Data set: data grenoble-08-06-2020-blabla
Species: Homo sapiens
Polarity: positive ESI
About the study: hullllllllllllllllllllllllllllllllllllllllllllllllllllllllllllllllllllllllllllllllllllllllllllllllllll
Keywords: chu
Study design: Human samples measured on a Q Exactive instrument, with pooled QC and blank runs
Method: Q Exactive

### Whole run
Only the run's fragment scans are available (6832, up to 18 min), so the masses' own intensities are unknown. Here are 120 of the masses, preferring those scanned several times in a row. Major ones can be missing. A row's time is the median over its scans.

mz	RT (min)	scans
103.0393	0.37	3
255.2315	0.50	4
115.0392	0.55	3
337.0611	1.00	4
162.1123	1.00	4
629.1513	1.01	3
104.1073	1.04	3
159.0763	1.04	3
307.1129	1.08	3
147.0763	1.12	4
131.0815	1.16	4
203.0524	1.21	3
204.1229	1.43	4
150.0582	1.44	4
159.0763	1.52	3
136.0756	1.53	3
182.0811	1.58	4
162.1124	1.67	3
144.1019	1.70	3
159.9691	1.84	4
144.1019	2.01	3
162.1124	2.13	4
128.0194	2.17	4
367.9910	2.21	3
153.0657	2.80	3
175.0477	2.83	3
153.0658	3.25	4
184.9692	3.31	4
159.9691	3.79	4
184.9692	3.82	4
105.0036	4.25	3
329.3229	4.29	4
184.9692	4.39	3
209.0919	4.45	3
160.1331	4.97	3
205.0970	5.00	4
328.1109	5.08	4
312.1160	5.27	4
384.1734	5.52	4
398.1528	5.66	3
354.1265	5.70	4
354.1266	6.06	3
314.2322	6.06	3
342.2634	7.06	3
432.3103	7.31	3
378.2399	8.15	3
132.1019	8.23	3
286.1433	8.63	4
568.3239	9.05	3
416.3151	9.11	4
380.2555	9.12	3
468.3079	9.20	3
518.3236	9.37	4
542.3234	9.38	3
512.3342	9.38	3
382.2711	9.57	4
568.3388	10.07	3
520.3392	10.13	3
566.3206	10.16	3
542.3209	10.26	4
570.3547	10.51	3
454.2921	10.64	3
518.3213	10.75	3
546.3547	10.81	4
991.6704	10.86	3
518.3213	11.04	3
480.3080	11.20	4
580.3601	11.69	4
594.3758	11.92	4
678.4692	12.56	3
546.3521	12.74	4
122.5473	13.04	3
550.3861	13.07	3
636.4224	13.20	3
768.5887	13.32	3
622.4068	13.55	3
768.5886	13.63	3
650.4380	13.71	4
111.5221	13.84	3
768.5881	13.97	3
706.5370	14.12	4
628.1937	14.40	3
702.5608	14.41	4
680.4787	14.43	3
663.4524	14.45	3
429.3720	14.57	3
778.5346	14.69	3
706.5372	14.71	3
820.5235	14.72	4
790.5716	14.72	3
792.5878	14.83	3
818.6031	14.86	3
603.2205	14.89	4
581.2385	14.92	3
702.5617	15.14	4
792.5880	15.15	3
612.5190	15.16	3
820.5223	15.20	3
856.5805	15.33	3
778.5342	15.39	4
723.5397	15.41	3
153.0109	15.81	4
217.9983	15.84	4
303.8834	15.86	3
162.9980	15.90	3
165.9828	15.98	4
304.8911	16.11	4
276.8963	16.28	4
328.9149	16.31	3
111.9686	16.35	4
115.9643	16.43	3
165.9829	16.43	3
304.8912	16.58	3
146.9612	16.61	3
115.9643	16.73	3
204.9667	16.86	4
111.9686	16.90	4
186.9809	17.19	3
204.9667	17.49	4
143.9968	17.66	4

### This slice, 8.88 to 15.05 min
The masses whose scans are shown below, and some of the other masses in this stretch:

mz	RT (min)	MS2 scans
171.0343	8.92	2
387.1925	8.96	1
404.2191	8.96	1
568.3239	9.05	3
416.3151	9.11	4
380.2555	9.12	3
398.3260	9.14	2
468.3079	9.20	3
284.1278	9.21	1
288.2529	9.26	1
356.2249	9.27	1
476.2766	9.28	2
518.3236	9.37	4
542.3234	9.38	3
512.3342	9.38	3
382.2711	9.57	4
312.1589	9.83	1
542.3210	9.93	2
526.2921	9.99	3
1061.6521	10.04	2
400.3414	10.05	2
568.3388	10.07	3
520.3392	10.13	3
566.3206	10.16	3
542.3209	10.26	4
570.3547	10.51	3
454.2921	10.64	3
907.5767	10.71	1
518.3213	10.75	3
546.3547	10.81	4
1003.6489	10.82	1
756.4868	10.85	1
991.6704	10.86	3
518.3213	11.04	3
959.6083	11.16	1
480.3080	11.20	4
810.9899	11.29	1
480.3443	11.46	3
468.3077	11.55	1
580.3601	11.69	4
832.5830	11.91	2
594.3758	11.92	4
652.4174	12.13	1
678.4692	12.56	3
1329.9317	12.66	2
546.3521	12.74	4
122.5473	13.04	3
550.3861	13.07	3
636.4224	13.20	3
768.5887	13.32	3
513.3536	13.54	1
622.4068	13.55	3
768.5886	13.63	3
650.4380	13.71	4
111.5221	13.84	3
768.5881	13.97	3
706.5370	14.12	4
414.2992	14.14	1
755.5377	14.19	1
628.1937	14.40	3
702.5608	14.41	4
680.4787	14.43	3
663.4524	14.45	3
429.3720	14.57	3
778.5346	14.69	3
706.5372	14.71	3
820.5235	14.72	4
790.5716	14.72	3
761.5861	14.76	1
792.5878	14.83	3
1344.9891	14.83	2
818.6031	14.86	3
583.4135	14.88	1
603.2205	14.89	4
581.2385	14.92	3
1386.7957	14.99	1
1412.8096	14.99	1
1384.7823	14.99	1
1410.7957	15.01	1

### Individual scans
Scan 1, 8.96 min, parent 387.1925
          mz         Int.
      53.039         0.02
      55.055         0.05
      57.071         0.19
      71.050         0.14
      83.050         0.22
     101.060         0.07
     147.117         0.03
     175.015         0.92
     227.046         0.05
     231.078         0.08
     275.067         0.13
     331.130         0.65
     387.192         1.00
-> Tentative composition C21H27N2O5+.
Peak assignments:
387.192: C21H27N2O5+ (precursor)
331.130: C17H19N2O5+ loss of C4H8
275.067: C13H11N2O5+ loss of C8H16
231.078: C12H11N2O3+ loss of C9H16O2
227.046: C12H7N2O3+ loss of C9H20O2
101.060: C5H9O2+
83.050: C5H7O+
71.050: C4H7O+
57.071: C4H9+
55.055: C4H7+

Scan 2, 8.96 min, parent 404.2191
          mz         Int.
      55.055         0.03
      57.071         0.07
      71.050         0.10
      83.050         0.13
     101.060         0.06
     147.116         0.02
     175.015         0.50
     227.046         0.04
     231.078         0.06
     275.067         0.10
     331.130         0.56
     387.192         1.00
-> Likely metal adduct ion.

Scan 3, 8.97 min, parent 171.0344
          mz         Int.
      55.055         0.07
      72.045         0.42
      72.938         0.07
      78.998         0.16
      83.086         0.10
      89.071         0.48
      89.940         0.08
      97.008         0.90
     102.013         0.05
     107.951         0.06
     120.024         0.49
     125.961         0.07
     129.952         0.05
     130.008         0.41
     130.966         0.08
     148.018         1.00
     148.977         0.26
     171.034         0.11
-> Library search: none. No confident formula.

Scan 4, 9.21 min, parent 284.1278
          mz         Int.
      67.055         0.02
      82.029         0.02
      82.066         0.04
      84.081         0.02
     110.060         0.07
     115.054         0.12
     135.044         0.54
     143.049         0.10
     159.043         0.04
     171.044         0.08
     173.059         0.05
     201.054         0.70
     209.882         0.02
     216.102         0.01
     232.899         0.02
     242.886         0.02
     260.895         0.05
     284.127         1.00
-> Likely formula C17H17NO3 ([M+H]+, ion C17H18NO3+).
Peak assignments:
284.127: C17H18NO3+ (precursor)
201.054: C12H9O3+ loss of C5H9N
173.059: C11H9O2+ loss of C6H9NO
171.044: C11H7O2+ loss of C6H11NO
143.049: C10H7O+ loss of C7H11NO2
135.044: C8H7O2+ loss of C9H11NO
115.054: C9H7+ loss of C8H11NO3
110.060: C6H8NO+ loss of C11H10O2
82.066: C5H8N+
Chance of each structure for C17H17NO3 [M+H]+:
O=C(C=CC=Cc1ccc2c(c1)OCO2)N1C=CCCC1 (in silico): 0.15
none of these: 0.85

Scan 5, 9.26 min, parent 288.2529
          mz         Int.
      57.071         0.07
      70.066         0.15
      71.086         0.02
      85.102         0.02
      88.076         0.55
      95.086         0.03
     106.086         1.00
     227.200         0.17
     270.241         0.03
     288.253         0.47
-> Neutral formula C16H33NO3 ([M+H]+); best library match Lauryl diethanolamide, SMILES CCCCCCCCCCCC(=O)N(CCO)CCO. Chain, branch and double-bond positions are not determined.
Peak assignments:
288.253: C16H34NO3+ (precursor)
106.086: C4H12NO2+ loss of C12H22O
95.086: C7H11+
88.076: C4H10NO+
85.102: C6H13+
71.086: C5H11+
70.066: C4H8N+
57.071: C4H9+

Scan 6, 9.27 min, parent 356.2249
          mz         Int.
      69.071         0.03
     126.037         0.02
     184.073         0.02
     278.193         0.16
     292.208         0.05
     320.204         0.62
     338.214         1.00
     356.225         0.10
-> Ion formula C19H34NO3S+; adduct and structure open.

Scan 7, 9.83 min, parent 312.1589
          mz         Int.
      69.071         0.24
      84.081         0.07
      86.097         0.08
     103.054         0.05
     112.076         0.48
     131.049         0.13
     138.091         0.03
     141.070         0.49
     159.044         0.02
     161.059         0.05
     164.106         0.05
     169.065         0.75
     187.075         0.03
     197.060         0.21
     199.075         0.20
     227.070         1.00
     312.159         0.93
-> Ion formula C19H22NO3+; adduct and structure open. Likely class: Benzodioxoles.
Peak assignments:
312.159: C19H22NO3+ (precursor)
199.075: C13H11O2+ loss of C6H11NO
197.060: C13H9O2+ loss of C6H13NO
169.065: C12H9O+ loss of C7H13NO2
164.106: C10H14NO+ loss of C9H8O2
161.059: C10H9O2+ loss of C9H13NO
141.070: C11H9+ loss of C8H13NO3
131.049: C9H7O+ loss of C10H15NO2
112.076: C6H10NO+
103.054: C8H7+
86.097: C5H12N+
84.081: C5H10N+
69.071: C5H9+

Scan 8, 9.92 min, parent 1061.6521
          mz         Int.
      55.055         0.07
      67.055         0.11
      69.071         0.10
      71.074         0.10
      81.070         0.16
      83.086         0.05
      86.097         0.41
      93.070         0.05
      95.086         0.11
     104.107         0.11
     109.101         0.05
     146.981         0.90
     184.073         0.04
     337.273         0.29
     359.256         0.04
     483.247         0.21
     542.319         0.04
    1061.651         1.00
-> Ion formula C52H100N2NaO14P2+; adduct and structure open.
Peak assignments:
1061.651: C52H100N2NaO14P2+ (precursor)
337.273: C19H38NaO3+
109.101: C8H13+
104.107: C5H14NO+
95.086: C7H11+
93.070: C7H9+
86.097: C5H12N+
83.086: C6H11+
81.070: C6H9+
69.071: C5H9+
67.055: C5H7+
55.055: C4H7+

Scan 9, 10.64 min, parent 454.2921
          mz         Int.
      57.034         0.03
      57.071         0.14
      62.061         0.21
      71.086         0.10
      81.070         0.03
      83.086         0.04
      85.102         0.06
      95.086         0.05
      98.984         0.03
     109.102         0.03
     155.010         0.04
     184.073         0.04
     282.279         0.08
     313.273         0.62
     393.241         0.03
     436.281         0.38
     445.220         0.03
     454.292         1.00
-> Ion formula C21H45NO7P+; adduct and structure open.

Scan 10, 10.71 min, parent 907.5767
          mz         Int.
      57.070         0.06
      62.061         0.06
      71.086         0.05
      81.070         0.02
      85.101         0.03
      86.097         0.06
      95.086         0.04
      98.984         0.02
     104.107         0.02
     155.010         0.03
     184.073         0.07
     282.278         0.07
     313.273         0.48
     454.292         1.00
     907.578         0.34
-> Ion formula C42H89N2O14P2+; adduct and structure open. Likely class: Glycerophospholipids.
Peak assignments:
907.578: C42H89N2O14P2+ (precursor)
184.073: C5H15NO4P+
86.097: C5H12N+
71.086: C5H11+
62.061: C2H8NO+
57.070: C4H9+

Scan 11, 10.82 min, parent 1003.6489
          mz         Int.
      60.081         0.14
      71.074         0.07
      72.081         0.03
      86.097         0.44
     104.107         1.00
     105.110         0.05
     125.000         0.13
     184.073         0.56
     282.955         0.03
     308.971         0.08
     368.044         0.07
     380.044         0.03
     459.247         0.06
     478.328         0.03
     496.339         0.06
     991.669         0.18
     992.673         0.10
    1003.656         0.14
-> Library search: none. No confident formula. Small ions: 104.107 C5H14NO+, 86.097 C5H12N+.

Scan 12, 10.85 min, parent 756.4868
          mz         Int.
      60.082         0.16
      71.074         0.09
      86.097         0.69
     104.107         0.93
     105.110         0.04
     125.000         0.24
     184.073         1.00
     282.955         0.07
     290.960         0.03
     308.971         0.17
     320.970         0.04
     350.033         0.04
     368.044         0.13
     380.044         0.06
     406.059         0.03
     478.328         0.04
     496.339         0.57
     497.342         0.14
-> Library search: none. No confident formula. Small ions: 104.107 C5H14NO+, 86.097 C5H12N+.

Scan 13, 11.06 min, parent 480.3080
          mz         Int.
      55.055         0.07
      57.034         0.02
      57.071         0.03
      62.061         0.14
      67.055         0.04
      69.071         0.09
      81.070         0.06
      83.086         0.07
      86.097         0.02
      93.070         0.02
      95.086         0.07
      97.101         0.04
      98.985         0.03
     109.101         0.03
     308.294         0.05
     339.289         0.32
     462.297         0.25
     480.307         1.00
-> lysophosphatidylethanolamine; LPE 18:1; C23H46NO7P; [M+H]+.
Peak assignments:
480.307: C23H47NO7P+ (precursor)
109.101: C8H13+
98.985: H4O4P+
97.101: C7H13+
95.086: C7H11+
93.070: C7H9+
83.086: C6H11+
81.070: C6H9+
69.071: C5H9+
67.055: C5H7+
62.061: C2H8NO+
57.071: C4H9+
57.034: C3H5O+
55.055: C4H7+

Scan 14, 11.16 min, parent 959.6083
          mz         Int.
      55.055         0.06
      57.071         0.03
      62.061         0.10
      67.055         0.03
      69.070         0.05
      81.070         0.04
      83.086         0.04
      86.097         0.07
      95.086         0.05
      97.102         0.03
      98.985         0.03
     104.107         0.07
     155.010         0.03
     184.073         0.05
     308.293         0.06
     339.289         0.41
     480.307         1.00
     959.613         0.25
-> Elutes with scan 13, and the two masses fit one molecule, C23H46NO7P, as [M+H]+ there and [2M+H]+ here. Likely the lipid LPE 18:1 (C23H46NO7P, [2M+H]+). This ion alone may not settle the call.
Peak assignments:
959.613: C46H93N2O14P2+ (precursor)
104.107: C5H14NO+
95.086: C7H11+
86.097: C5H12N+
83.086: C6H11+
81.070: C6H9+
69.070: C5H9+
62.061: C2H8NO+
55.055: C4H7+

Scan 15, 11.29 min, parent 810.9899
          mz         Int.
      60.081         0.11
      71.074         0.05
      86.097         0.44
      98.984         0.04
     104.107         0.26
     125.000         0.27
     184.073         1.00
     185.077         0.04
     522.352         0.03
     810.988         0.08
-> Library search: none. No confident formula. Small ions: 104.107 C5H14NO+, 86.097 C5H12N+.

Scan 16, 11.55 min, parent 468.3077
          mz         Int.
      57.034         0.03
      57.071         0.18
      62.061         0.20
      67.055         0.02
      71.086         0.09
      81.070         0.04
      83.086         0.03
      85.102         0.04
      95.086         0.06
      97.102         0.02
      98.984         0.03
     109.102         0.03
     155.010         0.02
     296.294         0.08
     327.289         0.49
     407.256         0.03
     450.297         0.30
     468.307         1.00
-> Level 3: LPE 17:0 | C22H46NO7P | [M+H]+. The spectrum gives chain length, not branching or attachment site.
Peak assignments:
468.307: C22H47NO7P+ (precursor)
407.256: C20H40O6P+ loss of C2H7NO
155.010: C3H8O5P+
109.102: C8H13+
98.984: H4O4P+
97.102: C7H13+
95.086: C7H11+
85.102: C6H13+
83.086: C6H11+
81.070: C6H9+
71.086: C5H11+
67.055: C5H7+
62.061: C2H8NO+
57.071: C4H9+
57.034: C3H5O+

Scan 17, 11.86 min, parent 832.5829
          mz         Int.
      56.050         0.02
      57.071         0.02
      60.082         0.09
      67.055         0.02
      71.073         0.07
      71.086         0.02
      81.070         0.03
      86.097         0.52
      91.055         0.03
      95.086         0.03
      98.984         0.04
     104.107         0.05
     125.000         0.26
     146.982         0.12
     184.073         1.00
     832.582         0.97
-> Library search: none. No confident formula. Small ions: 104.107 C5H14NO+, 86.097 C5H12N+.

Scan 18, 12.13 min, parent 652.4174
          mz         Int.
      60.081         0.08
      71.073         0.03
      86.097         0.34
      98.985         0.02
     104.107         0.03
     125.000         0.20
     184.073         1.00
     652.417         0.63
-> Ion formula C32H63NO10P+; adduct and structure open. Likely class: Glycerophospholipids.
Peak assignments:
652.417: C32H63NO10P+ (precursor)
184.073: C5H15NO4P+
125.000: C2H6O4P+
86.097: C5H12N+
60.081: C3H10N+

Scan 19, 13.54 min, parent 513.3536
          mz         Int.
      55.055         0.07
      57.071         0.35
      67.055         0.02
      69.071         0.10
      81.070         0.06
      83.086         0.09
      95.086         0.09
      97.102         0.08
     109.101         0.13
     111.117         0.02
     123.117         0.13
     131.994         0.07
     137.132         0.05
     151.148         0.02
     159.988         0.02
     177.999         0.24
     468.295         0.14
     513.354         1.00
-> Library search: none. No confident formula. Small ions: 123.117 C9H15+, 111.117 C8H15+, 109.101 C8H13+, 97.102 C7H13+, 95.086 C7H11+, 83.086 C6H11+, 81.070 C6H9+, 69.071 C5H9+, 67.055 C5H7+.

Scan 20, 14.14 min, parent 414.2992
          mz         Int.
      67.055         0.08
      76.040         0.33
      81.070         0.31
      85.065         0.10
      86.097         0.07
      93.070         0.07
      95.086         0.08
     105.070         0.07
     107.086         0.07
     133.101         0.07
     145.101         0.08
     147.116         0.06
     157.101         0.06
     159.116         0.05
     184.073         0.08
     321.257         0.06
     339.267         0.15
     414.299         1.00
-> [M+H-2H2O]+ of C26H43NO5; a weak lead is Glycoursodeoxycholic acid, CC(CCC(=O)NCC(=O)O)C1CCC2C3C(O)CC4CC(O)CCC4(C)C3CCC12C or something close to it. The call may need more than this one scan.
Peak assignments:
414.299: C26H40NO3+ (precursor)
159.116: C12H15+
157.101: C12H13+
145.101: C11H13+
133.101: C10H13+
107.086: C8H11+
105.070: C8H9+
95.086: C7H11+
93.070: C7H9+
86.097: C5H12N+
85.065: C5H9O+
81.070: C6H9+
76.040: C2H6NO2+
67.055: C5H7+
Chance of each structure:
Glycoursodeoxycholic acid, CC(CCC(=O)NCC(=O)O)C1CCC2C3C(O)CC4CC(O)CCC4(C)C3CCC12C as [M+H-2H2O]+: 0.40
CC(CCC(=O)NCC(=O)O)C1CCC2C3CC=C4CC(O)CCC4(C)C3CCC12C as [M+H-H2O]+: 0.04
glycodeoxycholic acid, CC(CCC(=O)NCC(=O)O)C1CCC2C3CCC4CC(O)CCC4(C)C3CC(O)C12C as [M+H-2H2O]+: 0.03
none of these: 0.53

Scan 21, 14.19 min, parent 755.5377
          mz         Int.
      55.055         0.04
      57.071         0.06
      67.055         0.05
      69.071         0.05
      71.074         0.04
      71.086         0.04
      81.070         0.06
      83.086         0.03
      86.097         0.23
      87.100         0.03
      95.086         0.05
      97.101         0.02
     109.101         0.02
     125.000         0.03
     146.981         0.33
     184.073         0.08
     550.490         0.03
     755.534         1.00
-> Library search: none. No confident formula. Small ions: 109.101 C8H13+, 97.101 C7H13+, 95.086 C7H11+, 86.097 C5H12N+, 83.086 C6H11+, 81.070 C6H9+, 71.086 C5H11+, 69.071 C5H9+, 67.055 C5H7+.

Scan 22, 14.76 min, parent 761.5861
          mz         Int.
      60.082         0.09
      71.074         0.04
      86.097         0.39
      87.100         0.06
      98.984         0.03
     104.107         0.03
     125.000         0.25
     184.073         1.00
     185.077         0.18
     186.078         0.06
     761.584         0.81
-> Tentative composition C42H83NO8P+. Likely class: Glycerophospholipids. What was isolated is the M+1 isotope of that ion.

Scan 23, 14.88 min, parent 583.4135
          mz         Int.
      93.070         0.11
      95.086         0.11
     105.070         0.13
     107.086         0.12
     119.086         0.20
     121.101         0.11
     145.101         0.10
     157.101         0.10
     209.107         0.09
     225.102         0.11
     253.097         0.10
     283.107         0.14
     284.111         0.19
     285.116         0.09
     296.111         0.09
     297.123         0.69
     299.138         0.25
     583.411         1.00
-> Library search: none. No confident formula. Small ions: 157.101 C12H13+, 145.101 C11H13+, 121.101 C9H13+, 119.086 C9H11+, 107.086 C8H11+, 105.070 C8H9+, 95.086 C7H11+, 93.070 C7H9+.

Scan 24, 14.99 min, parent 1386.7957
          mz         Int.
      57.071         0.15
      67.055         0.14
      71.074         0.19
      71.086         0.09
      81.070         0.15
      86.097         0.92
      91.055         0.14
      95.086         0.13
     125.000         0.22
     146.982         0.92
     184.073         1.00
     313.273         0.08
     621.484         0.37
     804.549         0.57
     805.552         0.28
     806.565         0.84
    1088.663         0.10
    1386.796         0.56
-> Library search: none. No confident formula. Small ions: 95.086 C7H11+, 91.055 C7H7+, 86.097 C5H12N+, 81.070 C6H9+, 71.086 C5H11+.

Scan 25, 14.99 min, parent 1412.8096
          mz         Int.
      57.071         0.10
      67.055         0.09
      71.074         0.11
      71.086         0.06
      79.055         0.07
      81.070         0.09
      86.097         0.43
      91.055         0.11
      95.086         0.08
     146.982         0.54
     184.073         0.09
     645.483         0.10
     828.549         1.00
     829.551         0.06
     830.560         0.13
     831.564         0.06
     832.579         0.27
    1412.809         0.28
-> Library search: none. No confident formula. Small ions: 95.086 C7H11+, 91.055 C7H7+, 86.097 C5H12N+, 81.070 C6H9+, 79.055 C6H7+, 71.086 C5H11+, 67.055 C5H7+.

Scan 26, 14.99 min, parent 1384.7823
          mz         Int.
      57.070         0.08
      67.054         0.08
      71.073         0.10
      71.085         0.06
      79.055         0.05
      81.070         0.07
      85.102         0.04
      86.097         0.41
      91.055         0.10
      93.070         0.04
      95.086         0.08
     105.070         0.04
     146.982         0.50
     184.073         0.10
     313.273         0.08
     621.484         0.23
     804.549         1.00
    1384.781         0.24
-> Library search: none. No confident formula. Small ions: 95.086 C7H11+, 91.055 C7H7+, 86.097 C5H12N+, 81.070 C6H9+, 79.055 C6H7+, 71.085 C5H11+, 67.054 C5H7+, 57.070 C4H9+.

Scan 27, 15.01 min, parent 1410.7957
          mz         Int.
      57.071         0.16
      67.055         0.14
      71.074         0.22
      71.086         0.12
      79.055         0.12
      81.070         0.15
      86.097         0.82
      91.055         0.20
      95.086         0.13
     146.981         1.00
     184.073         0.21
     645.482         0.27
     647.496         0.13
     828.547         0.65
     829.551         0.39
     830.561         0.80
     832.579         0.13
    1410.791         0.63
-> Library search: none. No confident formula. Small ions: 95.086 C7H11+, 91.055 C7H7+, 86.097 C5H12N+, 81.070 C6H9+, 79.055 C6H7+, 71.086 C5H11+, 67.055 C5H7+.

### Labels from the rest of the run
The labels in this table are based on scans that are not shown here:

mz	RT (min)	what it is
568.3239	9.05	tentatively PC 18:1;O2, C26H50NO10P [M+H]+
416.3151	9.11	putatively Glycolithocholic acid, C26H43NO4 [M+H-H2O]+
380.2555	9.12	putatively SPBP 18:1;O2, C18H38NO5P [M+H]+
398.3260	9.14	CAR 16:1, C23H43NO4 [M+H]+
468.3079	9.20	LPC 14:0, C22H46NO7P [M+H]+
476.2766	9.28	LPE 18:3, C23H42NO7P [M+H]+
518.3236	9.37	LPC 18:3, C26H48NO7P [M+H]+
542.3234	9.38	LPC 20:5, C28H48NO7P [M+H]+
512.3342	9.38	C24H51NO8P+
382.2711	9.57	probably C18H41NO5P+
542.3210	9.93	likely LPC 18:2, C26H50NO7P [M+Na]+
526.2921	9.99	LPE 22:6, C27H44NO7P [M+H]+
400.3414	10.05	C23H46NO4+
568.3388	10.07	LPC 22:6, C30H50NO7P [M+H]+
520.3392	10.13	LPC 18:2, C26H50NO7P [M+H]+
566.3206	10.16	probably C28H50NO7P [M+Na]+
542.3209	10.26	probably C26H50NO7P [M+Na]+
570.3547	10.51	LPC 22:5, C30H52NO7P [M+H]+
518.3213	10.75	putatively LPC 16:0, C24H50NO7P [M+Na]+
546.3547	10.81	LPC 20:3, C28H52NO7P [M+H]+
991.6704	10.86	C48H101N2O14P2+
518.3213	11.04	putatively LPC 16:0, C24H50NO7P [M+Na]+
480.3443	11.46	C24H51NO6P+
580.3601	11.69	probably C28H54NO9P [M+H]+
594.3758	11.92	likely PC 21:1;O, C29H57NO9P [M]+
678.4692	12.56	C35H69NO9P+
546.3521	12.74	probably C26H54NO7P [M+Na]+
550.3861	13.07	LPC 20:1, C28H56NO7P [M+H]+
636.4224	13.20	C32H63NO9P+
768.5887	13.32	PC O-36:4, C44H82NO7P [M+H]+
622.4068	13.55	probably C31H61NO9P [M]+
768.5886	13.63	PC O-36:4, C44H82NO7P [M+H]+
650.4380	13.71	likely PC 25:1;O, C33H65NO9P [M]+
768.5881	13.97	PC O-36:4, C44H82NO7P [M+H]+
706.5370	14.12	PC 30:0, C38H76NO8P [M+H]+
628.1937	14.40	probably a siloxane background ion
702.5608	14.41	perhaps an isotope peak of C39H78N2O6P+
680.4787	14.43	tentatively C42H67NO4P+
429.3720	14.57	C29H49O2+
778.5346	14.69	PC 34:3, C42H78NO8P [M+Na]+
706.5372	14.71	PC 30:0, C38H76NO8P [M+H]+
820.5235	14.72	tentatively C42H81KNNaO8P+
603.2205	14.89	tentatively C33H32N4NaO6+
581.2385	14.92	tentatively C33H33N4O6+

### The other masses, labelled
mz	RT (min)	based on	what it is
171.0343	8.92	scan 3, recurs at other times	unknown (perhaps background, or a peak's tail)
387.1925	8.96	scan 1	tentatively C21H27N2O5+
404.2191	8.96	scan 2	probably a metal adduct ion
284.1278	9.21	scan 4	probably C17H17NO3 [M+H]+
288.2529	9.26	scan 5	putatively Lauryl diethanolamide or an isomer, C16H33NO3 [M+H]+, usually a lab contaminant
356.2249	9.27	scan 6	probably C19H34NO3S+
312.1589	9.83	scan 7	C19H22NO3+
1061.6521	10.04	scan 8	C52H100N2NaO14P2+
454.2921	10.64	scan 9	probably C21H45NO7P+
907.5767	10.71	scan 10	C42H89N2O14P2+
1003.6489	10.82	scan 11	unknown
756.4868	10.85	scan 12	unknown
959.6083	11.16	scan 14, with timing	probably [2M+H]+ of the molecule that gives 480.3080 (LPE 18:1)
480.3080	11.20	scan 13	LPE 18:1, C23H46NO7P [M+H]+
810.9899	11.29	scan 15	unknown
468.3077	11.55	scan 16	LPE 17:0, C22H46NO7P [M+H]+
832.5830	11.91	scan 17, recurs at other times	unknown (perhaps background, or a peak's tail)
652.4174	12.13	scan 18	C32H63NO10P+
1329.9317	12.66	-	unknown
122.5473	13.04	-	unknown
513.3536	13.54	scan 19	unknown
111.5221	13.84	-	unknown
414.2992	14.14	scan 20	tentatively Glycoursodeoxycholic acid or an isomer, C26H43NO5 [M+H-2H2O]+
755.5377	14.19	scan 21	unknown
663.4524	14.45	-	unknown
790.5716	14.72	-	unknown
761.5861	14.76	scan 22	perhaps an isotope peak of C42H83NO8P+
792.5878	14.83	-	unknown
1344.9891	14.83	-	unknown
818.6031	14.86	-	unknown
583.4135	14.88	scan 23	unknown
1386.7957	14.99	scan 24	unknown
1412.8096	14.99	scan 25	unknown
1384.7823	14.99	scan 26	unknown
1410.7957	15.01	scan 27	unknown

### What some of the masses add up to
- At 11.20 min, 2 masses probably come from one molecule, LPE 18:1 (C23H46NO7P): 480.3080 [M+H]+ and 959.6083 [2M+H]+.